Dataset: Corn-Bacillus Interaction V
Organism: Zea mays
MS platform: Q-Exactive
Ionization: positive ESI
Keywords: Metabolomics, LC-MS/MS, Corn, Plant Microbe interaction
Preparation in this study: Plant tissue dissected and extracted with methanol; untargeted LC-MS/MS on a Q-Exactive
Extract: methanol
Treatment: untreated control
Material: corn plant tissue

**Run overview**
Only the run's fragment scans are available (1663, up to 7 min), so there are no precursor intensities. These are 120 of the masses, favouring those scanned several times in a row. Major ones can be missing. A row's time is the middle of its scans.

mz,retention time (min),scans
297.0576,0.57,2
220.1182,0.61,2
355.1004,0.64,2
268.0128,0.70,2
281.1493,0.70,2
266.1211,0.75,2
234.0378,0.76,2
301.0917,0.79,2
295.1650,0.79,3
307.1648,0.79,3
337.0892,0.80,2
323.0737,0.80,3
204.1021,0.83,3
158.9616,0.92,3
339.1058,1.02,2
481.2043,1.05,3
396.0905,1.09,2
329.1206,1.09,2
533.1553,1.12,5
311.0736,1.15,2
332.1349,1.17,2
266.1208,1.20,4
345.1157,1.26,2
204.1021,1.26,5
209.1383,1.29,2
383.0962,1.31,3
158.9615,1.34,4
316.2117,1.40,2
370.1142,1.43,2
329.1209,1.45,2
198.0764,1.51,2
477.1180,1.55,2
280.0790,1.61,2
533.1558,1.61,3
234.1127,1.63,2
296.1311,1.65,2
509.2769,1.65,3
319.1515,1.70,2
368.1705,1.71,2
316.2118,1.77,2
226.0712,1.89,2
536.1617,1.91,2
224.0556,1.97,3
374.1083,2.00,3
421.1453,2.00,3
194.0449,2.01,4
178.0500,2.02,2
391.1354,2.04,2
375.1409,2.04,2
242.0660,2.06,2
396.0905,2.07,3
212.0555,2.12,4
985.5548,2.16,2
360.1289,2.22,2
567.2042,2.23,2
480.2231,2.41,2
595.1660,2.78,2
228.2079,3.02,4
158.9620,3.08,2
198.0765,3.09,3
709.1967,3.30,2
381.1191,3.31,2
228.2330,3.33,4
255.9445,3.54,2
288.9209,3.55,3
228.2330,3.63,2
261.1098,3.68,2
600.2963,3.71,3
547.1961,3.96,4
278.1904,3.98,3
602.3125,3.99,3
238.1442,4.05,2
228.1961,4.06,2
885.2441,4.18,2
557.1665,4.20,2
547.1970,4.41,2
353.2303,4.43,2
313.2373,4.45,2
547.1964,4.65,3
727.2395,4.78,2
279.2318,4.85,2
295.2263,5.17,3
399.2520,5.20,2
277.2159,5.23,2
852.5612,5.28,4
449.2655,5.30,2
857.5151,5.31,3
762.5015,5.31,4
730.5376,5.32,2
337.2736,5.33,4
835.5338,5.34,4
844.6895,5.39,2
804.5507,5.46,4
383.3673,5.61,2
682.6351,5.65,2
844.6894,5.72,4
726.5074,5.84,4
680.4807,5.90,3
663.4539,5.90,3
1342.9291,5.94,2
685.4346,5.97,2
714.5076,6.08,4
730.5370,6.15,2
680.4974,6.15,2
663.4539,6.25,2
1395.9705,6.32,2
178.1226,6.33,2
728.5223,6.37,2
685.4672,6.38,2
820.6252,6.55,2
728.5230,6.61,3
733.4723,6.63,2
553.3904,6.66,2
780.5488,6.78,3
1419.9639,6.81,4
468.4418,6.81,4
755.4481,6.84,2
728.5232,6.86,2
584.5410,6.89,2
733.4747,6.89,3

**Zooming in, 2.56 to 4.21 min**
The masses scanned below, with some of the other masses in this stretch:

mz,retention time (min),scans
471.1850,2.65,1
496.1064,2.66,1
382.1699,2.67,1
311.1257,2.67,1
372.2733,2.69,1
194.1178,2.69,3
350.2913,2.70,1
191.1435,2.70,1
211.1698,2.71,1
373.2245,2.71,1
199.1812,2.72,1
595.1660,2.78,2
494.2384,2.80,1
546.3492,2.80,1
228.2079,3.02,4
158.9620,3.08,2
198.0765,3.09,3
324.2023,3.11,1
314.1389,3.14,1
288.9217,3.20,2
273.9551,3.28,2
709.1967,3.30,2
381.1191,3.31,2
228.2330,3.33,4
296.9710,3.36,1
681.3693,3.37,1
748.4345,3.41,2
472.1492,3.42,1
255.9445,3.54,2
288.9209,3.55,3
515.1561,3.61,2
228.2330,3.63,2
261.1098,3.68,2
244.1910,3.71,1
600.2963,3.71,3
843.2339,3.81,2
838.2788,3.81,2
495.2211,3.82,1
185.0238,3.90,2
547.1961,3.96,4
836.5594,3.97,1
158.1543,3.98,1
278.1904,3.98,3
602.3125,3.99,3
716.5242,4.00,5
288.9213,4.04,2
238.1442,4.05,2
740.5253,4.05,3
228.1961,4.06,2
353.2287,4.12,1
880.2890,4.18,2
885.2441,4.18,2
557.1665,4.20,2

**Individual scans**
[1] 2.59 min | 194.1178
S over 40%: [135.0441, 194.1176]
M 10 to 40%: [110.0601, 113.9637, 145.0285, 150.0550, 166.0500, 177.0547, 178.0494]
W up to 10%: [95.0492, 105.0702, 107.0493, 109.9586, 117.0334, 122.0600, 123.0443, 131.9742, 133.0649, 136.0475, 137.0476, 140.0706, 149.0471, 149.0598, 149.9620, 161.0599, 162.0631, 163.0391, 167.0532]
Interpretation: Ion formula probably C11H16NO2+.

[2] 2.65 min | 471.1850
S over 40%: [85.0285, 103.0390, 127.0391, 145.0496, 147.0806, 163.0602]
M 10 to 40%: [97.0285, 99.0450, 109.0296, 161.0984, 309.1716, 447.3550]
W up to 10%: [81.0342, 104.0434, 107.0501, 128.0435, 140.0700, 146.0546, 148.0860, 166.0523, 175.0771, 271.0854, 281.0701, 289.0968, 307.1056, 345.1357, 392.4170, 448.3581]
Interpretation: Ion formula probably C22H31O11+.
Assigned peaks:
  81.0342 = C5H5O+
  85.0285 = C4H5O2+
  97.0285 = C5H5O2+
  99.0450 = C5H7O2+
  103.0390 = C4H7O3+
  107.0501 = C7H7O+
  127.0391 = C6H7O3+
  145.0496 = C6H9O4+
  147.0806 = C10H11O+
  163.0602 = C6H11O5+

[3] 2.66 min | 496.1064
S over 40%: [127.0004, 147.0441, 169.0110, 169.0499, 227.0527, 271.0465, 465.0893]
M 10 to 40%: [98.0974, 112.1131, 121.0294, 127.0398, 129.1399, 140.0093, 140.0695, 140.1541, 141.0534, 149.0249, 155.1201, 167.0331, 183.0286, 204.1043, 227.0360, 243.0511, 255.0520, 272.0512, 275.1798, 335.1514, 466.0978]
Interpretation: C19H23NNaO13+; most likely C19H23NO13 as [M+Na]+. No structure assigned. Another ion of the same compound would help confirm this.
Assigned peaks:
  98.0974 = C6H12N+
  112.1131 = C7H14N+
  121.0294 = C7H5O2+
  127.0004 = C3H4NaO4+
  127.0398 = C6H7O3+
  147.0441 = C9H7O2+
  167.0331 = C8H7O4+
  169.0110 = C5H6NaO5+
  169.0499 = C8H9O4+
  183.0286 = C8H7O5+
  227.0527 = C8H12NaO6+
  243.0511 = C10H11O7+
  255.0520 = C14H9NO4+•
  271.0465 = C14H9NO5+•
  465.0893 = C18H20NNaO12+•
  466.0978 = C18H21NNaO12+ loss of CH2O

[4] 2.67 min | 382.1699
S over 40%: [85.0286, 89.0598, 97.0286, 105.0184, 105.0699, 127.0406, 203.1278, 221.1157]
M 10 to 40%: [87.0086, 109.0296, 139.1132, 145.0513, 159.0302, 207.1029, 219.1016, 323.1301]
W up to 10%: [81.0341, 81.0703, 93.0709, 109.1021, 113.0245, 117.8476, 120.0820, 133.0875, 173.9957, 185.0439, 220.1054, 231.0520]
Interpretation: C15H28NO10+; most likely C15H24O10 as [M+NH4]+. No structure assigned.
Assigned peaks:
  81.0341 = C5H5O+
  81.0703 = C6H9+
  85.0286 = C4H5O2+
  87.0086 = C3H3O3+
  89.0598 = C4H9O2+
  93.0709 = C7H9+
  97.0286 = C5H5O2+
  105.0184 = C3H5O4+
  105.0699 = C8H9+
  109.1021 = C8H13+
  185.0439 = C8H9O5+
  203.1278 = C10H19O4+ loss of C5H9NO6
  219.1016 = C13H15O3+

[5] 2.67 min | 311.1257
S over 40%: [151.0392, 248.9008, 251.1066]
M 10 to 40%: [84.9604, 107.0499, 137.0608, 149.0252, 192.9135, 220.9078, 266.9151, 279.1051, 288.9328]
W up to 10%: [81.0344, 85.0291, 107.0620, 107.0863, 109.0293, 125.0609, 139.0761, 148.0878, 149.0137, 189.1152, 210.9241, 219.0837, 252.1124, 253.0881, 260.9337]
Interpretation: By mass alone: 139.0761 C8H11O2+, 107.0863 C8H11+, 85.0291 C4H5O2+.

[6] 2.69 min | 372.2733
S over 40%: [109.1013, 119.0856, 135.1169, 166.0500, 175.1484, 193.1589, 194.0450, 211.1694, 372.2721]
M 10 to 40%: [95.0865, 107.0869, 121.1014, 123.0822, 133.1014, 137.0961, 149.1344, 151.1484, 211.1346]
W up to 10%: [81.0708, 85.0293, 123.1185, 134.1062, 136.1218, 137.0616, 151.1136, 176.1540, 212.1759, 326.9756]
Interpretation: C18H39NNaO5+; most likely C18H39NO5 as [M+Na]+. No structure assigned. Another ion of the same compound would help confirm this.
Assigned peaks:
  81.0708 = C6H9+
  85.0293 = C4H5O2+
  95.0865 = C7H11+
  109.1013 = C8H13+
  119.0856 = C9H11+
  121.1014 = C9H13+
  133.1014 = C10H13+
  135.1169 = C10H15+
  137.0961 = C9H13O+
  151.1484 = C11H19+
  175.1484 = C13H19+
  193.1589 = C13H21O+
  372.2721 = C18H39NNaO5+ (precursor)

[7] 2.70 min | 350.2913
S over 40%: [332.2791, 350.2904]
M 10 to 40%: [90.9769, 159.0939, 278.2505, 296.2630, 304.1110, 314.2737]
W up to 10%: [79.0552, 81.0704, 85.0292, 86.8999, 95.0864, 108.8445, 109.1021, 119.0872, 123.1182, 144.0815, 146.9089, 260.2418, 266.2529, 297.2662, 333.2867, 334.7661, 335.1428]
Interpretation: Elutes with scan 6, and together they fit one molecule, C18H39NO5, as [M+Na]+ there and [M+H]+ here. That would make the ion C18H40NO5+.

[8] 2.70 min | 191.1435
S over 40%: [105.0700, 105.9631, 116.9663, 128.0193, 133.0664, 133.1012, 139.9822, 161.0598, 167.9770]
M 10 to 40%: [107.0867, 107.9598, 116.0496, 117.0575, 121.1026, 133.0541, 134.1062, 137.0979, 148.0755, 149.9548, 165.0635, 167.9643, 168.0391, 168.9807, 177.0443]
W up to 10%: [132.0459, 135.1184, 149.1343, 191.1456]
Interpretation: C13H19O+; most likely C13H18O as [M+H]+. No structure assigned. Some main peaks are unassigned, so the spectrum may be mixed.

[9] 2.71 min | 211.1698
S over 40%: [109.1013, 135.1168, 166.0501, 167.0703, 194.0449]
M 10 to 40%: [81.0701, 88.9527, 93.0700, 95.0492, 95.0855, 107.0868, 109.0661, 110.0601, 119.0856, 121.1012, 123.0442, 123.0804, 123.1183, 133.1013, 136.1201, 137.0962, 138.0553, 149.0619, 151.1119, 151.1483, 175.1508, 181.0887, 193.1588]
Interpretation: C13H23O2+; most likely C13H22O2 as [M+H]+. No structure assigned.

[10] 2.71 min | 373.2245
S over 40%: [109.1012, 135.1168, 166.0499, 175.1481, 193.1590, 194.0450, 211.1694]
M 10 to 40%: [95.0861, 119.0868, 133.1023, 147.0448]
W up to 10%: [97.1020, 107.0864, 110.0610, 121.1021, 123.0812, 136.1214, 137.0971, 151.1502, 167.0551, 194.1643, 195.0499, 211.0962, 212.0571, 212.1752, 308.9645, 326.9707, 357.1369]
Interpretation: Ion formula probably C19H33O7+.
Assigned peaks:
  95.0861 = C7H11+
  97.1020 = C7H13+
  107.0864 = C8H11+
  109.1012 = C8H13+
  121.1021 = C9H13+
  123.0812 = C8H11O+
  135.1168 = C10H15+
  137.0971 = C9H13O+
  147.0448 = C9H7O2+
  175.1481 = C13H19+ loss of C6H14O7
  193.1590 = C13H21O+ loss of C6H12O6
  211.0962 = C11H15O4+ loss of C8H18O3
  211.1694 = C13H23O2+ loss of C6H10O5

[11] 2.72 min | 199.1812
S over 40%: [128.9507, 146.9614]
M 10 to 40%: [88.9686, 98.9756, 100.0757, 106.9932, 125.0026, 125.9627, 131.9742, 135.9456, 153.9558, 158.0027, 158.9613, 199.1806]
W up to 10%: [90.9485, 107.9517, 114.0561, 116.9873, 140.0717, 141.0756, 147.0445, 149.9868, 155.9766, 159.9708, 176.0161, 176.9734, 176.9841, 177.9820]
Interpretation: Ion formula probably C11H23N2O+. This spectrum alone may not be enough to confirm it. Some main peaks are unassigned, so the spectrum may be mixed.

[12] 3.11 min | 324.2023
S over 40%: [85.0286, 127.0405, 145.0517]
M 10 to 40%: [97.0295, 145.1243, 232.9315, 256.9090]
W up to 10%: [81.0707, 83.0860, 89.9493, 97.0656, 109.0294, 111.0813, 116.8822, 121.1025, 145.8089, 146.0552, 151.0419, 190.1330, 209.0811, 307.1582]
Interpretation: Ion formula probably C14H30NO7+. Another ion of the same compound would help confirm this.
Assigned peaks:
  81.0707 = C6H9+
  83.0860 = C6H11+
  85.0286 = C4H5O2+
  97.0656 = C6H9O+
  109.0294 = C6H5O2+
  111.0813 = C7H11O+

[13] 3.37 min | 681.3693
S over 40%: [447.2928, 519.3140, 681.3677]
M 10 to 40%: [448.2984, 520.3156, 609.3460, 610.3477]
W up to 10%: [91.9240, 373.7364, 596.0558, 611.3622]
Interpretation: Candidate ion formulas, none certain: C36H59O8P2+, score 0.10.

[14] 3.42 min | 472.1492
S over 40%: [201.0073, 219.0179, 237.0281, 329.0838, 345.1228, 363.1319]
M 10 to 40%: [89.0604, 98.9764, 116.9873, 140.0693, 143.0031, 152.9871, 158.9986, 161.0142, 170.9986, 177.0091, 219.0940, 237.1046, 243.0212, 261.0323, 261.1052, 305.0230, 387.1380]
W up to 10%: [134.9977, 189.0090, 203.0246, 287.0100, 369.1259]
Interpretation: By mass alone: 89.0604 C4H9O2+.

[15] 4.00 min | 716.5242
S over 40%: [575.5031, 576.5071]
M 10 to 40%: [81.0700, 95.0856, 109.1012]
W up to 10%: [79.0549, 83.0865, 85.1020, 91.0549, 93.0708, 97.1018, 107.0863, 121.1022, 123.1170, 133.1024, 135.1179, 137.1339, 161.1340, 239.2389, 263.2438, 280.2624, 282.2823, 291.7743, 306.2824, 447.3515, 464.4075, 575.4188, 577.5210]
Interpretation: Fragments are those of a phosphatidylethanolamine. Mass fits PE 34:2, C39H74NO8P, as [M+H]+.
Assigned peaks:
  81.0700 = C6H9+
  83.0865 = C6H11+
  85.1020 = C6H13+
  95.0856 = C7H11+
  97.1018 = C7H13+
  107.0863 = C8H11+
  109.1012 = C8H13+
  123.1170 = C9H15+
  575.5031 = C37H67O4+ loss of C2H8NO4P
  577.5210 = C37H69O4+ loss of C2H6NO4P

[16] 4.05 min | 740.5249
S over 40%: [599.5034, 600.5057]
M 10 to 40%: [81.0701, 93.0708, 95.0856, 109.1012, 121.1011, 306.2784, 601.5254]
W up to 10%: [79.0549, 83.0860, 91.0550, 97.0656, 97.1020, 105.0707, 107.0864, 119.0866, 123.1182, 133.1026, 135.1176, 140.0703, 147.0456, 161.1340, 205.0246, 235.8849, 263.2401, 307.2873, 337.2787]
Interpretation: [M+H]+ of PE 36:4, C41H74NO8P (rule-based lipid annotation). Only the total of carbons and double bonds is known.
Assigned peaks:
  79.0549 = C6H7+
  81.0701 = C6H9+
  93.0708 = C7H9+
  95.0856 = C7H11+
  107.0864 = C8H11+
  109.1012 = C8H13+
  121.1011 = C9H13+
  306.2784 = C20H36NO+
  599.5034 = C39H67O4+ loss of C2H8NO4P

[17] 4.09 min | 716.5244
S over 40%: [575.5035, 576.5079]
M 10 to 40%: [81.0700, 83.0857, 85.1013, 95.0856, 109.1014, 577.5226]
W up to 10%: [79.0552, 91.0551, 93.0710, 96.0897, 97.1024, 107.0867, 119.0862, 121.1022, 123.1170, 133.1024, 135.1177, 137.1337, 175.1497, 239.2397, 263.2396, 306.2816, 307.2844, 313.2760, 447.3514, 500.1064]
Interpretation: [M+H]+ of PE 34:2, C39H74NO8P (rule-based lipid annotation).
Assigned peaks:
  79.0552 = C6H7+
  81.0700 = C6H9+
  83.0857 = C6H11+
  85.1013 = C6H13+
  95.0856 = C7H11+
  109.1014 = C8H13+
  123.1170 = C9H15+
  575.5035 = C37H67O4+ loss of C2H8NO4P

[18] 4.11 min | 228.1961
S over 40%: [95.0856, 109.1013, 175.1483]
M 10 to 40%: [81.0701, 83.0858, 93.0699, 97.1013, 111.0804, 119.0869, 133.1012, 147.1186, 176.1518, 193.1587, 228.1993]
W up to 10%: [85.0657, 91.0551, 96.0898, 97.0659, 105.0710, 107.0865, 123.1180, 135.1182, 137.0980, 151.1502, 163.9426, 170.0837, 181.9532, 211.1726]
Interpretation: The ion is C13H26NO2+.
Assigned peaks:
  81.0701 = C6H9+ loss of C7H17NO2
  83.0858 = C6H11+ loss of C7H15NO2
  85.0657 = C5H9O+ loss of C8H17NO
  91.0551 = C7H7+
  93.0699 = C7H9+
  95.0856 = C7H11+ loss of C6H15NO2
  97.1013 = C7H13+ loss of C6H13NO2
  107.0865 = C8H11+
  109.1013 = C8H13+ loss of C5H13NO2
  111.0804 = C7H11O+ loss of C6H15NO
  133.1012 = C10H13+
  175.1483 = C13H19+ loss of 2 H2O + NH3
  193.1587 = C13H21O+ loss of H2O + NH3

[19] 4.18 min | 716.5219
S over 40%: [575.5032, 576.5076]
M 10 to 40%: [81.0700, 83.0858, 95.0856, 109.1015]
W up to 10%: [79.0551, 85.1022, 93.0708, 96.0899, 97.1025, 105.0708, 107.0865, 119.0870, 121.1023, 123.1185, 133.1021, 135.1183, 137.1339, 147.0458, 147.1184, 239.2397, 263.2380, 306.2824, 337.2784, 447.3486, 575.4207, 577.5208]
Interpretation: PE 34:2, C39H74NO8P, [M+H]+; phosphatidylethanolamine by its class-specific fragments.
Assigned peaks:
  79.0551 = C6H7+
  81.0700 = C6H9+
  83.0858 = C6H11+
  85.1022 = C6H13+
  93.0708 = C7H9+
  95.0856 = C7H11+
  109.1015 = C8H13+
  575.5032 = C37H67O4+ loss of C2H8NO4P
  577.5208 = C37H69O4+ loss of C2H6NO4P

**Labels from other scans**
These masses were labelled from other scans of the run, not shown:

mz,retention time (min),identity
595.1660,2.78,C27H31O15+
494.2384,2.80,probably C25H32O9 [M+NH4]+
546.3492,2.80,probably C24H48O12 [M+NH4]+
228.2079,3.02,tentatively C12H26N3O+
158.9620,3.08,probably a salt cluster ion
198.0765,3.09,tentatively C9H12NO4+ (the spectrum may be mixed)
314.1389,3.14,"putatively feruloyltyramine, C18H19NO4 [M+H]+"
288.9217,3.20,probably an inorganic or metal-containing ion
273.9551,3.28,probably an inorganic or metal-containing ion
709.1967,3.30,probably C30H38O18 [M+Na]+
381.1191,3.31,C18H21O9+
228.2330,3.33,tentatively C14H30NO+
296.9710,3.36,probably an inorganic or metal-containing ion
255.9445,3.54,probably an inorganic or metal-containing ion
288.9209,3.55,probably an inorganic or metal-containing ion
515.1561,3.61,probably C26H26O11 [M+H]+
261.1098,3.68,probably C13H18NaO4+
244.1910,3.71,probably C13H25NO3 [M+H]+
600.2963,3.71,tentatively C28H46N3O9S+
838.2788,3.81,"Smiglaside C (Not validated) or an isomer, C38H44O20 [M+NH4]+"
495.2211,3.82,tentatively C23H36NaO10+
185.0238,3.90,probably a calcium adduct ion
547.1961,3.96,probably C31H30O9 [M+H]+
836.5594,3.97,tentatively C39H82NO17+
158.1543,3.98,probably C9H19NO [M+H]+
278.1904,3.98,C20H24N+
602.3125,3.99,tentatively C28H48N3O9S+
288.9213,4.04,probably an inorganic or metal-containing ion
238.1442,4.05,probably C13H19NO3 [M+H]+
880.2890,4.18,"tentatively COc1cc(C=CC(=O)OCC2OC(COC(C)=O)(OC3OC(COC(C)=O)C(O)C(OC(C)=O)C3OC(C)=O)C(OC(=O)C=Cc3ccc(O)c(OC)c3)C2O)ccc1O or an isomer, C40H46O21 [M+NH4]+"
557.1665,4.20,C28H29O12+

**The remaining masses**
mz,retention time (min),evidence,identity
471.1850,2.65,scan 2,tentatively C22H31O11+
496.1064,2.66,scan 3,probably C19H23NO13 [M+Na]+
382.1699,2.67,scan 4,probably C15H24O10 [M+NH4]+
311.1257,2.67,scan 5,unlabelled
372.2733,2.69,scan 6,probably C18H39NO5 [M+Na]+
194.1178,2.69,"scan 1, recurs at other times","tentatively C11H16NO2+ (perhaps background, or a peak's tail)"
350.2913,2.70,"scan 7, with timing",probably [M+H]+ of the molecule that gives 372.2733 (C18H39NO5)
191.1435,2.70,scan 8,probably C13H18O [M+H]+ (the spectrum may be mixed)
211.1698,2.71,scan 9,probably C13H22O2 [M+H]+
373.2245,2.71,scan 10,tentatively C19H33O7+
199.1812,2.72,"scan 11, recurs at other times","tentatively C11H23N2O+ (the spectrum may be mixed) (perhaps background, or a peak's tail)"
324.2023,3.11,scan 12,tentatively C14H30NO7+
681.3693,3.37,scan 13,unlabelled
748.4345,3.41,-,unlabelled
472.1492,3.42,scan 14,unlabelled
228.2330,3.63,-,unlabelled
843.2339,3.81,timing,probably [M+Na]+ of the molecule that gives 838.2788 (Smiglaside C (Not validated) or an isomer)
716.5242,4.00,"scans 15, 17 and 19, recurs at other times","PE 34:2, C39H74NO8P [M+H]+ (perhaps background, or a peak's tail)"
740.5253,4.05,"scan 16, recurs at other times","PE 36:4, C41H74NO8P [M+H]+ (perhaps background, or a peak's tail)"
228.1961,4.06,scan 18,C13H26NO2+
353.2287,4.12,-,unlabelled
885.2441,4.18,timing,probably [M+Na]+ of the molecule that gives 880.2890 (C40H46O21)

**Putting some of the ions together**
- At 2.69 min, 2 masses probably come from one molecule, C18H39NO5: 372.2733 [M+Na]+ and 350.2913 [M+H]+.
- At 3.81 min, 2 masses probably come from one molecule, Smiglaside C (Not validated) or an isomer (C38H44O20): 838.2788 [M+NH4]+ and 843.2339 [M+Na]+.
- At 4.18 min, 2 masses probably come from one molecule, tentatively COc1cc(C=CC(=O)OCC2OC(COC(C)=O)(OC3OC(COC(C)=O)C(O)C(OC(C)=O)C3OC(C)=O)C(OC(=O)C=Cc3ccc(O)c(OC)c3)C2O)ccc1O or an isomer (C40H46O21): 880.2890 [M+NH4]+ and 885.2441 [M+Na]+.